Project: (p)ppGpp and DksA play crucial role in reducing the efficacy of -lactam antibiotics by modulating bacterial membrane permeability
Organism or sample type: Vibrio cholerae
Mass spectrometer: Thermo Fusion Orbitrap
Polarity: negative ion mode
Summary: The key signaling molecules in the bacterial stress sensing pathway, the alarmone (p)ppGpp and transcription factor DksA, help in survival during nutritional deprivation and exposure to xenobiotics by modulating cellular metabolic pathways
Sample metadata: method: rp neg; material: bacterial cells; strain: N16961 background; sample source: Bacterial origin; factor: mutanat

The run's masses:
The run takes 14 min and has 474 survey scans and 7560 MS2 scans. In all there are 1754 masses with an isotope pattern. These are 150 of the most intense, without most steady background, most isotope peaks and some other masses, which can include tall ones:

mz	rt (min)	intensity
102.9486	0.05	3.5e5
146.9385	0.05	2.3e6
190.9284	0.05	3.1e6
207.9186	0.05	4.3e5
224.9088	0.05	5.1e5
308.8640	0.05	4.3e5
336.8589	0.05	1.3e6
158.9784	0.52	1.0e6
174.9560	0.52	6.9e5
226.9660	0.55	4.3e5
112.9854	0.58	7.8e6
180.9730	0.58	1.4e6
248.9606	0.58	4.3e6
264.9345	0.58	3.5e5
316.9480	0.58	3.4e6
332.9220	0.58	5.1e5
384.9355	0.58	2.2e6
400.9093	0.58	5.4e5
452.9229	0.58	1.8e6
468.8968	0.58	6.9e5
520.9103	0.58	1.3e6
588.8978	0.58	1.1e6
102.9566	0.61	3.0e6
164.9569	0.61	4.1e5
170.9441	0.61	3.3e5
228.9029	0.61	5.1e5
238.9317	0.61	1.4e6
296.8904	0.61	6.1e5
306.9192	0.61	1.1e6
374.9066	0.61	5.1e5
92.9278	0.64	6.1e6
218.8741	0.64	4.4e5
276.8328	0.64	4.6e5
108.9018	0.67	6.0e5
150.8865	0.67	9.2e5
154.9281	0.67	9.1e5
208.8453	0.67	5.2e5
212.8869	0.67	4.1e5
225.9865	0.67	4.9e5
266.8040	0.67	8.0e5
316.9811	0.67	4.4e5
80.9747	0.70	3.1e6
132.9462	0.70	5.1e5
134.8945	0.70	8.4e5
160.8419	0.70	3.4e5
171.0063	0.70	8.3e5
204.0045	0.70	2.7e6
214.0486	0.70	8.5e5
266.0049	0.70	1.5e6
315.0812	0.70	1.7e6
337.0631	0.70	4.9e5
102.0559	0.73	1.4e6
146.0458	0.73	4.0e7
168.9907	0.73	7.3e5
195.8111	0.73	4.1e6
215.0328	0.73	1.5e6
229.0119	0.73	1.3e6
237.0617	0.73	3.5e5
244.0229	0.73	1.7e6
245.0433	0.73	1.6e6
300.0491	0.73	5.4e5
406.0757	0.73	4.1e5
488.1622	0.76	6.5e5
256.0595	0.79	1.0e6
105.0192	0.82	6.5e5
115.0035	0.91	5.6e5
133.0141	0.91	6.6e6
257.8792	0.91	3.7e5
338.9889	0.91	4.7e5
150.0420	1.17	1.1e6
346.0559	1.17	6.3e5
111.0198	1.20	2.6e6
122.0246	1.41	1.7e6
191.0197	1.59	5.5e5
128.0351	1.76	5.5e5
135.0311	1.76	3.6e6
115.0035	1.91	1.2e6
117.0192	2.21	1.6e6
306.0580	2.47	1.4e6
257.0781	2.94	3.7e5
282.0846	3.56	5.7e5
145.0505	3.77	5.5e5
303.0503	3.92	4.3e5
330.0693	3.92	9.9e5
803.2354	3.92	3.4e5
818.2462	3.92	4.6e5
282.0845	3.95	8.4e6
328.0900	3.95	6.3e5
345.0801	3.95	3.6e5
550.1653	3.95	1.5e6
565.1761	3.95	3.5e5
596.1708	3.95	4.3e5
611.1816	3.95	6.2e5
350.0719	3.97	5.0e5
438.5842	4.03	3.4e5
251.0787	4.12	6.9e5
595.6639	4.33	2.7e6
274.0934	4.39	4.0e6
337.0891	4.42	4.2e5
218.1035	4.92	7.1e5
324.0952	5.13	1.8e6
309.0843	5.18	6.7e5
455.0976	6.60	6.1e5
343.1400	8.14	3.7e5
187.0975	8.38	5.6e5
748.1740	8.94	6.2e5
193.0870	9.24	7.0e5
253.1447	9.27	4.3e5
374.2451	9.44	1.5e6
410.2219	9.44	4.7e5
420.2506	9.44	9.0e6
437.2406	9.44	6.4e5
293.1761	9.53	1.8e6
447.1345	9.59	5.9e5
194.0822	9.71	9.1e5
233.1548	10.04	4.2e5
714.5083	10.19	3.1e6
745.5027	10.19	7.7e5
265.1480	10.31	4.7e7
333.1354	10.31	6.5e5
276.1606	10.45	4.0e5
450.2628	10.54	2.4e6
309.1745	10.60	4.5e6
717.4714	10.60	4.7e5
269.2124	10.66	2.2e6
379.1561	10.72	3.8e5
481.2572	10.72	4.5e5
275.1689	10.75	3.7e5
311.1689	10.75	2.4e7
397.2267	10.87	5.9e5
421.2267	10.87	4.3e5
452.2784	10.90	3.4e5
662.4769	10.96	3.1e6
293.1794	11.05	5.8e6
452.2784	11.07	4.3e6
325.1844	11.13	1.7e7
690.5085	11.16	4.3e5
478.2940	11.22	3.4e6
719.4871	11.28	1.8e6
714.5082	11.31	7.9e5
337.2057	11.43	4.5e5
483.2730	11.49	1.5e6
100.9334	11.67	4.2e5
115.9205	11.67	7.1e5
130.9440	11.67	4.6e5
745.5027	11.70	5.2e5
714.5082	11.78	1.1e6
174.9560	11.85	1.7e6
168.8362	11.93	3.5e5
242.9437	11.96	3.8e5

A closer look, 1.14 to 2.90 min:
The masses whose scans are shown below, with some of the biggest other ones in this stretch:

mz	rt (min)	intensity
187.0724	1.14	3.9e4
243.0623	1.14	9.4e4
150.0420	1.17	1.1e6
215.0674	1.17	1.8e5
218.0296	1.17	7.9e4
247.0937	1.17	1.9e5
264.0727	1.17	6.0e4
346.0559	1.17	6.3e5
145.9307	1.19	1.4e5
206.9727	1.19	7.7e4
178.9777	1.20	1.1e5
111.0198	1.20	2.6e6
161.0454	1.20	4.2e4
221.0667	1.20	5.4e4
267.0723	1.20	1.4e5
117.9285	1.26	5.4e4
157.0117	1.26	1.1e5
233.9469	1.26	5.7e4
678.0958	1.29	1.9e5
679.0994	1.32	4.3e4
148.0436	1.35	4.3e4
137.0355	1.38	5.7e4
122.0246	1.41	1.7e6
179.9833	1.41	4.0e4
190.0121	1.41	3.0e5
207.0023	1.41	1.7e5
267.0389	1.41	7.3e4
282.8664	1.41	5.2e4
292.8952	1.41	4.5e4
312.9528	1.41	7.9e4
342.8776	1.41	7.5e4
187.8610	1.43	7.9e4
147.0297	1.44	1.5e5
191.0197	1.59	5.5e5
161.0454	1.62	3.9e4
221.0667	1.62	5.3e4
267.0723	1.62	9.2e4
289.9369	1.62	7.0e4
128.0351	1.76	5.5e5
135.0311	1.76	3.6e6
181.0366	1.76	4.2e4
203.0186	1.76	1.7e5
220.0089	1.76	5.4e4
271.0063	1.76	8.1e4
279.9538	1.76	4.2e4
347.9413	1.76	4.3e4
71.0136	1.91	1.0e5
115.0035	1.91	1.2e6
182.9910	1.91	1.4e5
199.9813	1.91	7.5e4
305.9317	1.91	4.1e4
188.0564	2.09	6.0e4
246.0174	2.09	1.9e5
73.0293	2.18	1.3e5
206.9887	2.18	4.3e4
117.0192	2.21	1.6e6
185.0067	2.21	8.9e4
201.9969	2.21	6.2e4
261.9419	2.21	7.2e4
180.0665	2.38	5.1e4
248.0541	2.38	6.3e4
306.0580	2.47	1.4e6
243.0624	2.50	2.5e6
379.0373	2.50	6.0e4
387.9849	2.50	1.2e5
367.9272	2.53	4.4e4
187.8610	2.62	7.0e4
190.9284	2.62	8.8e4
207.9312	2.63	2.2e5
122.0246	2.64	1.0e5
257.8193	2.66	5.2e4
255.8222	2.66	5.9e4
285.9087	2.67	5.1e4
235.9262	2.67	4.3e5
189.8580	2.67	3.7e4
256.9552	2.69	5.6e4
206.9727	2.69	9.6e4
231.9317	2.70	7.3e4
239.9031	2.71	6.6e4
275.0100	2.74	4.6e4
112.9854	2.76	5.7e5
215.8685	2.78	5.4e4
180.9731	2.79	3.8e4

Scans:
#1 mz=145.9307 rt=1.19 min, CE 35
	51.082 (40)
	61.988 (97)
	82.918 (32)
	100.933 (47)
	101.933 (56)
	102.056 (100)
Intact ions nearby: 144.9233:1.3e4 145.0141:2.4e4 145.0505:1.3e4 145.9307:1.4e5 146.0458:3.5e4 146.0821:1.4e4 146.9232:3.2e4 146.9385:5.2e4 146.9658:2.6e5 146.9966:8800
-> Reads as inorganic or metal-containing ion. This scan alone may not settle the call. Estimated probability 0.78.

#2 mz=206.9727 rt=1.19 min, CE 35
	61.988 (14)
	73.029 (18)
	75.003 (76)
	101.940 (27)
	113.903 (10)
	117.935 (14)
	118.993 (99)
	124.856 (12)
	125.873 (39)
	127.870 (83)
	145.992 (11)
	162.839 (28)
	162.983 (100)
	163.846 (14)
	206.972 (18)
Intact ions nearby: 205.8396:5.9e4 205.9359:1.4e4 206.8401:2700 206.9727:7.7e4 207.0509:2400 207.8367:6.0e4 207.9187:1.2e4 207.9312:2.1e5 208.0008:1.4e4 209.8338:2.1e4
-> Reads as inorganic or metal-containing ion. Estimated probability 0.80.

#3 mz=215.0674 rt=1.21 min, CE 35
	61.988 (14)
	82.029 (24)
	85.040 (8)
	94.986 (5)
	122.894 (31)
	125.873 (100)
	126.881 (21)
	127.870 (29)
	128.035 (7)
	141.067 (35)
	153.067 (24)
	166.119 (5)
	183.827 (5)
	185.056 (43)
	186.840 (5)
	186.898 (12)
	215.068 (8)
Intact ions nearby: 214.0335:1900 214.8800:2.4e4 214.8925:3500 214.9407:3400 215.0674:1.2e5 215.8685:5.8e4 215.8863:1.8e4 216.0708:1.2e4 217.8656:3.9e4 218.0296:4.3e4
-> The ion is C8H11N2O5-. Some main peaks are unassigned, so the spectrum may be mixed.

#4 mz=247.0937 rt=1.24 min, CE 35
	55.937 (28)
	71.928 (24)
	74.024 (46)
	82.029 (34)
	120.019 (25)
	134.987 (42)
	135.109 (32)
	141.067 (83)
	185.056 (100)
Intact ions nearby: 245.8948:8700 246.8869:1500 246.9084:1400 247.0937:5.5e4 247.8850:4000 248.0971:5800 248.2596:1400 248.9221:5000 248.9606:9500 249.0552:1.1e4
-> Tentatively Glu-Thr, CC(O)C(NC(=O)C(N)CCC(=O)O)C(=O)O or a related isomer (C9H16N2O6, [M-H]-). Estimated probability 0.57. Class: Carboxylic acids and derivatives.
Peaks:
74.024: C2H4NO2-
82.029: C4H4NO-
141.067: C6H9N2O2-
185.056: C7H9N2O4-

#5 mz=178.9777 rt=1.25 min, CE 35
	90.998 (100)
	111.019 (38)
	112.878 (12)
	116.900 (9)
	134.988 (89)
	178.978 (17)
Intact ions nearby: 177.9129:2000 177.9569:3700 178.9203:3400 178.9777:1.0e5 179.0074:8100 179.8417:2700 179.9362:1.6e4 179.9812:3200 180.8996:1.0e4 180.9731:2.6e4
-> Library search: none. No formula scored well. Precursor loses CO2 to 134.988.

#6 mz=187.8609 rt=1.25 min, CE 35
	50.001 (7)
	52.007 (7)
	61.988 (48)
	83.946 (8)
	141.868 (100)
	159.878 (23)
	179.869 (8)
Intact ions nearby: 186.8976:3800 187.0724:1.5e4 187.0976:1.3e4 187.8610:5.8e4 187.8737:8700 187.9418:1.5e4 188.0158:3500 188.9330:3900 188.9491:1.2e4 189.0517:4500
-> Reads as inorganic or metal-containing ion. This scan alone may not settle the call. Estimated probability 0.78.

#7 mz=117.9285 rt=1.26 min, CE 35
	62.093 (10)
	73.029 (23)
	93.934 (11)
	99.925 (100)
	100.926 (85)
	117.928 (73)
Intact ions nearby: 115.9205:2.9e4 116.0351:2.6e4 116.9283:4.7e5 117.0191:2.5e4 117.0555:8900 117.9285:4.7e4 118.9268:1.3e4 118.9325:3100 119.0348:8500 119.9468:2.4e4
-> Reads as inorganic or metal-containing ion. Estimated probability 0.80.

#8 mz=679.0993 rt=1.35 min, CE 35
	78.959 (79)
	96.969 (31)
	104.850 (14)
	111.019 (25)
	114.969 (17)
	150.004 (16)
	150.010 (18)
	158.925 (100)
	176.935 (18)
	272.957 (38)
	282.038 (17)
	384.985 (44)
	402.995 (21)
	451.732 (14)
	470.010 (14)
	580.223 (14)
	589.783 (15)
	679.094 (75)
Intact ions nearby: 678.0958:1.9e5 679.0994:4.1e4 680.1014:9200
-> The ion is C20H30N3O19P2-. The selected precursor is its M+1 isotope peak.

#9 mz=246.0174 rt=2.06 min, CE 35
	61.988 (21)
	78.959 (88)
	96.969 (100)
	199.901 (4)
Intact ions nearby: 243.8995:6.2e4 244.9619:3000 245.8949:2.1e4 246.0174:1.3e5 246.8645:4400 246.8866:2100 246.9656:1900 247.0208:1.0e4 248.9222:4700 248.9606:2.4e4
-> The ion is C8H9NO6P-. Estimated probability 1.00.
Peaks:
78.959: O3P-
96.969: H2O4P-

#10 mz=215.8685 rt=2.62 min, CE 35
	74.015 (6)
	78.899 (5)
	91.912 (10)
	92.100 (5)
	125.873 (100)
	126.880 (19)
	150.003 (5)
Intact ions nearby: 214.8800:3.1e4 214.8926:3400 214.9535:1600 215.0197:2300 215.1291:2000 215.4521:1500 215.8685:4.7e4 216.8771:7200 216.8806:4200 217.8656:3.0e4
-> Reads as inorganic or metal-containing ion. Estimated probability 0.80.

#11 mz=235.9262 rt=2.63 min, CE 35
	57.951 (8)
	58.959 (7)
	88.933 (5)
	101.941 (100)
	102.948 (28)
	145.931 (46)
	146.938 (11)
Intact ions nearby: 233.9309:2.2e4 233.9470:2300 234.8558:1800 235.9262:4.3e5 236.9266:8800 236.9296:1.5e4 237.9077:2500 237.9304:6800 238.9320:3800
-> Reads as inorganic or metal-containing ion. Estimated probability 0.80.

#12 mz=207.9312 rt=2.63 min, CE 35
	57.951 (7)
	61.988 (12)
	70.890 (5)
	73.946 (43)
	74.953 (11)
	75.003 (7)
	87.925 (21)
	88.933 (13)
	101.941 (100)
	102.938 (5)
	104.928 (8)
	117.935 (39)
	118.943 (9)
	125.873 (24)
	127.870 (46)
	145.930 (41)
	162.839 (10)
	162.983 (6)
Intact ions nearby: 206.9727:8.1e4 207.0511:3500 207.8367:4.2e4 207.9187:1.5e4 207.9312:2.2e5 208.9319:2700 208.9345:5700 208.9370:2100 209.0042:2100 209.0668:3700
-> Reads as inorganic or metal-containing ion. Estimated probability 0.80.

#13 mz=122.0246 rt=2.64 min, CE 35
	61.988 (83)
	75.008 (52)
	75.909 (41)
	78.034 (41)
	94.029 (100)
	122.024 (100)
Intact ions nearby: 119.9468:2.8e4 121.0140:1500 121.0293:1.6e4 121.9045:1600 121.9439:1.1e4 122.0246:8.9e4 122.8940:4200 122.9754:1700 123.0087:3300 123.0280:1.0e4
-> The ion is C6H4NO2-.

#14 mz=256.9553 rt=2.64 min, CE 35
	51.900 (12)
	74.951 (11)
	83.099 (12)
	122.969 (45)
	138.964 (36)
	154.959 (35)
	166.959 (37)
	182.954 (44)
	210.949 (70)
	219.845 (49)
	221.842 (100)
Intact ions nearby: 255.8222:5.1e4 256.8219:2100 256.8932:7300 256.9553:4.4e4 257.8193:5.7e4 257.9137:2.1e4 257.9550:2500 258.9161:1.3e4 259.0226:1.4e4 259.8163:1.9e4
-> Reads as inorganic or metal-containing ion. Estimated probability 0.80.

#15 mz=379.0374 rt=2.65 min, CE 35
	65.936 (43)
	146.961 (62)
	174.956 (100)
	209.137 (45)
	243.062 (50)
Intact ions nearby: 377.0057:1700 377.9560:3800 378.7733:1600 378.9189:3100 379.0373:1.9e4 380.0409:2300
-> Reads as inorganic or metal-containing ion. Estimated probability 0.65.

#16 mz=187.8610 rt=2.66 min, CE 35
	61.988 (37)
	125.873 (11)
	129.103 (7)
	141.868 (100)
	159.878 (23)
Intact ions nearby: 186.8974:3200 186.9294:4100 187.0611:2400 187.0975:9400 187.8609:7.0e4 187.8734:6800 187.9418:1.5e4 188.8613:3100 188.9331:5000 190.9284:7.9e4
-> Reads as inorganic or metal-containing ion. Estimated probability 0.80.

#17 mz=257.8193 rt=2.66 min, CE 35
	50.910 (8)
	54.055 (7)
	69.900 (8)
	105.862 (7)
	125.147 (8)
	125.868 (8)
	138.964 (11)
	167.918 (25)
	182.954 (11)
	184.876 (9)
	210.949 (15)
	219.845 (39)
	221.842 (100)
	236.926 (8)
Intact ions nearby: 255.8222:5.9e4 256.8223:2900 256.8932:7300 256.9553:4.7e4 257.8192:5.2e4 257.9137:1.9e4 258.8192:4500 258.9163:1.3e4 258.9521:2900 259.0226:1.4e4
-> Reads as inorganic or metal-containing ion. Estimated probability 0.80.

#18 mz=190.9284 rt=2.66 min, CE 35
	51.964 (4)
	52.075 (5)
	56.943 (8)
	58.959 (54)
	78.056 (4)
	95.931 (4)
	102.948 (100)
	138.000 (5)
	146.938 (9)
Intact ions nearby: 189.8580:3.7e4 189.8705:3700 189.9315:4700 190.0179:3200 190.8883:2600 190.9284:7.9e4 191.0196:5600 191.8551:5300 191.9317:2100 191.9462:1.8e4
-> Reads as inorganic or metal-containing ion. Estimated probability 0.80.

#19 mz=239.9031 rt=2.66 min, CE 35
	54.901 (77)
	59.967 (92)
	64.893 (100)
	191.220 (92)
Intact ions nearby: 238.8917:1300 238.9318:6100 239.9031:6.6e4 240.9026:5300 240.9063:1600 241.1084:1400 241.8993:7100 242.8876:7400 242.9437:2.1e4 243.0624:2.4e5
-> Reads as inorganic or metal-containing ion. Estimated probability 0.65.

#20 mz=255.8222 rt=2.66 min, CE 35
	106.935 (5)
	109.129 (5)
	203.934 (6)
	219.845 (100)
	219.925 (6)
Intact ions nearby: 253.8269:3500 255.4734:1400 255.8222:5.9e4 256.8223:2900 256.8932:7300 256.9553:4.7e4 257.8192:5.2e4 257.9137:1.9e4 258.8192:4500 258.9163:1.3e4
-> Reads as inorganic or metal-containing ion. Estimated probability 0.65.

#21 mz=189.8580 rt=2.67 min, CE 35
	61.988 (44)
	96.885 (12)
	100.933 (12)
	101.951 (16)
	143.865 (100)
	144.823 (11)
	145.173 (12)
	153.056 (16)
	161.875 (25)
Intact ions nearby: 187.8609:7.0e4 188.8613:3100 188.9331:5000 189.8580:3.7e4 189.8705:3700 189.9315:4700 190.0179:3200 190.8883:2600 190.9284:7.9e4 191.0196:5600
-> Reads as inorganic or metal-containing ion. Estimated probability 0.80.

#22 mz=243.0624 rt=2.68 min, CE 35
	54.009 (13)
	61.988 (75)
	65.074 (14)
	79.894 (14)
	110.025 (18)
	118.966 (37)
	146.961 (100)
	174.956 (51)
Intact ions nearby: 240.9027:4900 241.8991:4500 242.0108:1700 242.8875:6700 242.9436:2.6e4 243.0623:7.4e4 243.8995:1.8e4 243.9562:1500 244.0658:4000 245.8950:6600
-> The ion is C9H11N2O6-. Some main peaks are unassigned, so the spectrum may be mixed.

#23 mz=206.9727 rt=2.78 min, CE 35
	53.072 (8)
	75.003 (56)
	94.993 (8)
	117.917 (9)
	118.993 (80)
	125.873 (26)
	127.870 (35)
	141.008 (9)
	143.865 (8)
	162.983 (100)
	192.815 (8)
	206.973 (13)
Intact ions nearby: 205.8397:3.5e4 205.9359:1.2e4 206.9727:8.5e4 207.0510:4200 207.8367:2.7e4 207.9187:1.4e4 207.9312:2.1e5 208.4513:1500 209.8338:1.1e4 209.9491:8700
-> Reads as inorganic or metal-containing ion. This scan alone may not settle the call. Estimated probability 0.78.

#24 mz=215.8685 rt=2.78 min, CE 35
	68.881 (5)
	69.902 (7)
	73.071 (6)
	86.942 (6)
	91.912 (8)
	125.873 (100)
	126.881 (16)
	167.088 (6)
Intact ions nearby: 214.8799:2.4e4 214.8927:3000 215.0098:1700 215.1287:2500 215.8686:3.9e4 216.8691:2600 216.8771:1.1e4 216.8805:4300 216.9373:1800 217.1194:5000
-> Reads as inorganic or metal-containing ion. Estimated probability 0.80.

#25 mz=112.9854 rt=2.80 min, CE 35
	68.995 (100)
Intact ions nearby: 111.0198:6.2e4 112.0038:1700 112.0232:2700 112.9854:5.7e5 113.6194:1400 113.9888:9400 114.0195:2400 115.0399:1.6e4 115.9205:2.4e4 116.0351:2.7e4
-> Likely Trifluoroacetic acid, O=C(O)C(F)(F)F (C2HF3O2, [M-H]-). Estimated probability 0.77. Class: Carboxylic acids and derivatives.
Ranked candidates for C2HF3O2 [M-H]-:
Trifluoroacetic acid, O=C(O)C(F)(F)F 77%
none of these 23%
Peaks:
68.995: CF3-

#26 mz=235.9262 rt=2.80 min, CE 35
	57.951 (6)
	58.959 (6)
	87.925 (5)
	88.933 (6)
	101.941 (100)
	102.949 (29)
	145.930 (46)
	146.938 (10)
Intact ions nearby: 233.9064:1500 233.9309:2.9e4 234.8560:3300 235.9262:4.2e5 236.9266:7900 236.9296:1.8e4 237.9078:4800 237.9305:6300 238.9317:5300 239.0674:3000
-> Reads as inorganic or metal-containing ion. Estimated probability 0.80.

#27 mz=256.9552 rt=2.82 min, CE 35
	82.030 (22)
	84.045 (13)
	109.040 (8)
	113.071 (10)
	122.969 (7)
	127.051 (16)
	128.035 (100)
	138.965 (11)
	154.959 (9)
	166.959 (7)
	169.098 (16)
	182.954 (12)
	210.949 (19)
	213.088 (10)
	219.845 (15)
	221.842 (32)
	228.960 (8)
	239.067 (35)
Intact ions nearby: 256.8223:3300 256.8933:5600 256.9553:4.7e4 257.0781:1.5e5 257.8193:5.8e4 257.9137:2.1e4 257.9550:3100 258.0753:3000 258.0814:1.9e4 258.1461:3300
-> Reads as inorganic or metal-containing ion. This scan alone may not settle the call. Estimated probability 0.78. The spectrum may be mixed.

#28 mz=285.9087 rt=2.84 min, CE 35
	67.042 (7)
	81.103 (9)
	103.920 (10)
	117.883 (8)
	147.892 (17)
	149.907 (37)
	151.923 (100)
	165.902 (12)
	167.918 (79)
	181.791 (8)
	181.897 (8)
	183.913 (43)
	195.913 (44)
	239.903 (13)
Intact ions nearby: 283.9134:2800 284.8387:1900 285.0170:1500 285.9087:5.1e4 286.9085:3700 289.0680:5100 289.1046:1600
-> Reads as inorganic or metal-containing ion. Estimated probability 0.80.

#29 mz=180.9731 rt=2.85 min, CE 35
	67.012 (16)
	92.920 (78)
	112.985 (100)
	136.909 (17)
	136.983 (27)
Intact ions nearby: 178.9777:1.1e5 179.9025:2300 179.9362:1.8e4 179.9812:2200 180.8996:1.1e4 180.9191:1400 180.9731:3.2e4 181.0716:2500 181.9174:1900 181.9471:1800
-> Reads as inorganic or metal-containing ion. Estimated probability 0.80.

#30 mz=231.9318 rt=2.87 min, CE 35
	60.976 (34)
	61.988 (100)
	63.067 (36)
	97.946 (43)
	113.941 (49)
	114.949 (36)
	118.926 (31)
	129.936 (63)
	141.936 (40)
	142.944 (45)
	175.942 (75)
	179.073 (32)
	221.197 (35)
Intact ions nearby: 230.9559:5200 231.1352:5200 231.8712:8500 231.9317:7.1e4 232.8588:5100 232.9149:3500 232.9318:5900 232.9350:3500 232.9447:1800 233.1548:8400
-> Reads as inorganic or metal-containing ion. Estimated probability 0.80.

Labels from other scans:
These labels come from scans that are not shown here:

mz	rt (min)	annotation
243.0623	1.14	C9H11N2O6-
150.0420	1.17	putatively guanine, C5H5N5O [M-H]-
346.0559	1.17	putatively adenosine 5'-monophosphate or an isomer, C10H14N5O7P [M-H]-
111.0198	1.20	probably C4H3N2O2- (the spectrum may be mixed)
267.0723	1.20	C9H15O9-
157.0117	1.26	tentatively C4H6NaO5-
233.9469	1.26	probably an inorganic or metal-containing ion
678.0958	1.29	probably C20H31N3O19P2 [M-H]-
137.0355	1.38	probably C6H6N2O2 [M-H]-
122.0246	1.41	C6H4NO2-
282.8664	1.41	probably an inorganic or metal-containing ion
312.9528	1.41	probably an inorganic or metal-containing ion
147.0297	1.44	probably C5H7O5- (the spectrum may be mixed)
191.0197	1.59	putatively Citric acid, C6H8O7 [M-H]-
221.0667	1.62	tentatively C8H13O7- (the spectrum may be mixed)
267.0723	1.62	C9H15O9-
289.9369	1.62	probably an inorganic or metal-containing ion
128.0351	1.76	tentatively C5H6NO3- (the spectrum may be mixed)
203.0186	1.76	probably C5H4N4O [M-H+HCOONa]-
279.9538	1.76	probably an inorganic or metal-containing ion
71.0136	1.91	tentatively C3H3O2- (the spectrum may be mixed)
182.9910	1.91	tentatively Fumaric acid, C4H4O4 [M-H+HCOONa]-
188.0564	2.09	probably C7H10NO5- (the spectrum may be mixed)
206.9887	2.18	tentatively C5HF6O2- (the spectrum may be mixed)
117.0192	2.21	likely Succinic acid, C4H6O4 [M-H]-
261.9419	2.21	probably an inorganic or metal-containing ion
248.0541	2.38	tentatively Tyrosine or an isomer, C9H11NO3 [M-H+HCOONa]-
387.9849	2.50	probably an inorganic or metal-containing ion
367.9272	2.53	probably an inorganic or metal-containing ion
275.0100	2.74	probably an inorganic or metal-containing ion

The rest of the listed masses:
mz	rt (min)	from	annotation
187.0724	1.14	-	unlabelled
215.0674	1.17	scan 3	probably C8H11N2O5- (the spectrum may be mixed)
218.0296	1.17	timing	probably [M-H+HCOONa]- of the molecule that gives 150.0420 (putatively guanine)
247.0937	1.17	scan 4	tentatively Glu-Thr or an isomer, C9H16N2O6 [M-H]-
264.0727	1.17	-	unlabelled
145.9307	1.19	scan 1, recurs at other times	probably an inorganic or metal-containing ion (perhaps background, or a peak's tail)
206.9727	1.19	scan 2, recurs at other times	probably an inorganic or metal-containing ion (perhaps background, or a peak's tail)
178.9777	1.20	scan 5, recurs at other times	unlabelled (perhaps background, or a peak's tail)
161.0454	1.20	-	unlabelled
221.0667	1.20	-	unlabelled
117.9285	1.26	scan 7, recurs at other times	probably an inorganic or metal-containing ion (perhaps background, or a peak's tail)
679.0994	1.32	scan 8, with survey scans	probably an isotope peak of 678.0958
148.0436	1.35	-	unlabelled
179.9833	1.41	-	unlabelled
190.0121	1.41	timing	probably [M-H+HCOONa]- of the molecule that gives 122.0246 (C6H5NO2)
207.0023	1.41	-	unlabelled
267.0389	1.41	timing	probably [2M+Na-2H]- of the molecule that gives 122.0246 (C6H5NO2)
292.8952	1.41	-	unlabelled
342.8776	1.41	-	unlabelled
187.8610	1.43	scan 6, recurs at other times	probably an inorganic or metal-containing ion (perhaps background, or a peak's tail)
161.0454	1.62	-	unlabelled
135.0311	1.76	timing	probably [M-H]- of the molecule that gives 203.0186 (C5H4N4O)
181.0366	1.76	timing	probably [M+HCOO]- of the molecule that gives 203.0186 (C5H4N4O)
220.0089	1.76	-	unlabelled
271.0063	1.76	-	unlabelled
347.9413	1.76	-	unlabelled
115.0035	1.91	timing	probably [M-H]- of the molecule that gives 182.9910 (tentatively Fumaric acid)
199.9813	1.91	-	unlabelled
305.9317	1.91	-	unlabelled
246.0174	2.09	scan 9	C8H9NO6P-
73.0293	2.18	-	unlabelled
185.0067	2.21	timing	probably [M-H+HCOONa]- of the molecule that gives 117.0192 (likely Succinic acid)
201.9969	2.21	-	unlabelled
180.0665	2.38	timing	probably [M-H]- of the molecule that gives 248.0541 (tentatively Tyrosine or an isomer)
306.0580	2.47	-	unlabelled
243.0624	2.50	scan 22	probably C9H11N2O6- (the spectrum may be mixed)
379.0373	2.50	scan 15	probably an inorganic or metal-containing ion
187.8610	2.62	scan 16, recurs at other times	probably an inorganic or metal-containing ion (perhaps background, or a peak's tail)
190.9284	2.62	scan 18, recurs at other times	probably an inorganic or metal-containing ion (perhaps background, or a peak's tail)
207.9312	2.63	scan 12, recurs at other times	probably an inorganic or metal-containing ion (perhaps background, or a peak's tail)
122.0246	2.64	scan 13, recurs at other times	probably C6H4NO2- (perhaps background, or a peak's tail)
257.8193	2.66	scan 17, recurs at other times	probably an inorganic or metal-containing ion (perhaps background, or a peak's tail)
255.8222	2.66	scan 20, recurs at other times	probably an inorganic or metal-containing ion (perhaps background, or a peak's tail)
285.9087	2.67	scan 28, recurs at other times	probably an inorganic or metal-containing ion (perhaps background, or a peak's tail)
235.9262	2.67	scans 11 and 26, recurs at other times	probably an inorganic or metal-containing ion (perhaps background, or a peak's tail)
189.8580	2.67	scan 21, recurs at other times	probably an inorganic or metal-containing ion (perhaps background, or a peak's tail)
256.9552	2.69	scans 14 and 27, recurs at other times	probably an inorganic or metal-containing ion (perhaps background, or a peak's tail)
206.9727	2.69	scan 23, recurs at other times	probably an inorganic or metal-containing ion (perhaps background, or a peak's tail)
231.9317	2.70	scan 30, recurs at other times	probably an inorganic or metal-containing ion (perhaps background, or a peak's tail)
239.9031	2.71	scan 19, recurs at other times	probably an inorganic or metal-containing ion (perhaps background, or a peak's tail)
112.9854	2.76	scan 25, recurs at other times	likely Trifluoroacetic acid, C2HF3O2 [M-H]-, usually a lab contaminant (perhaps background, or a peak's tail)
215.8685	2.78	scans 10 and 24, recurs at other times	probably an inorganic or metal-containing ion (perhaps background, or a peak's tail)
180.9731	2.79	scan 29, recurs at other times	probably an inorganic or metal-containing ion (perhaps background, or a peak's tail)

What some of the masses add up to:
- At 1.17 min, 2 masses probably come from one molecule, putatively guanine (C5H5N5O): 150.0420 [M-H]- and 218.0296 [M-H+HCOONa]-.
- At 1.41 min, 3 masses probably come from one molecule, C6H5NO2: 122.0246 [M-H]-, 190.0121 [M-H+HCOONa]- and 267.0389 [2M+Na-2H]-.
- At 1.76 min, 3 masses probably come from one molecule, C5H4N4O: 203.0186 [M-H+HCOONa]-, 135.0311 [M-H]- and 181.0366 [M+HCOO]-.
- At 1.91 min, 2 masses probably come from one molecule, tentatively Fumaric acid (C4H4O4): 182.9910 [M-H+HCOONa]- and 115.0035 [M-H]-.
- At 2.21 min, 2 masses probably come from one molecule, likely Succinic acid (C4H6O4): 117.0192 [M-H]- and 185.0067 [M-H+HCOONa]-.
- At 2.38 min, 2 masses probably come from one molecule, tentatively Tyrosine or an isomer (C9H11NO3): 248.0541 [M-H+HCOONa]- and 180.0665 [M-H]-.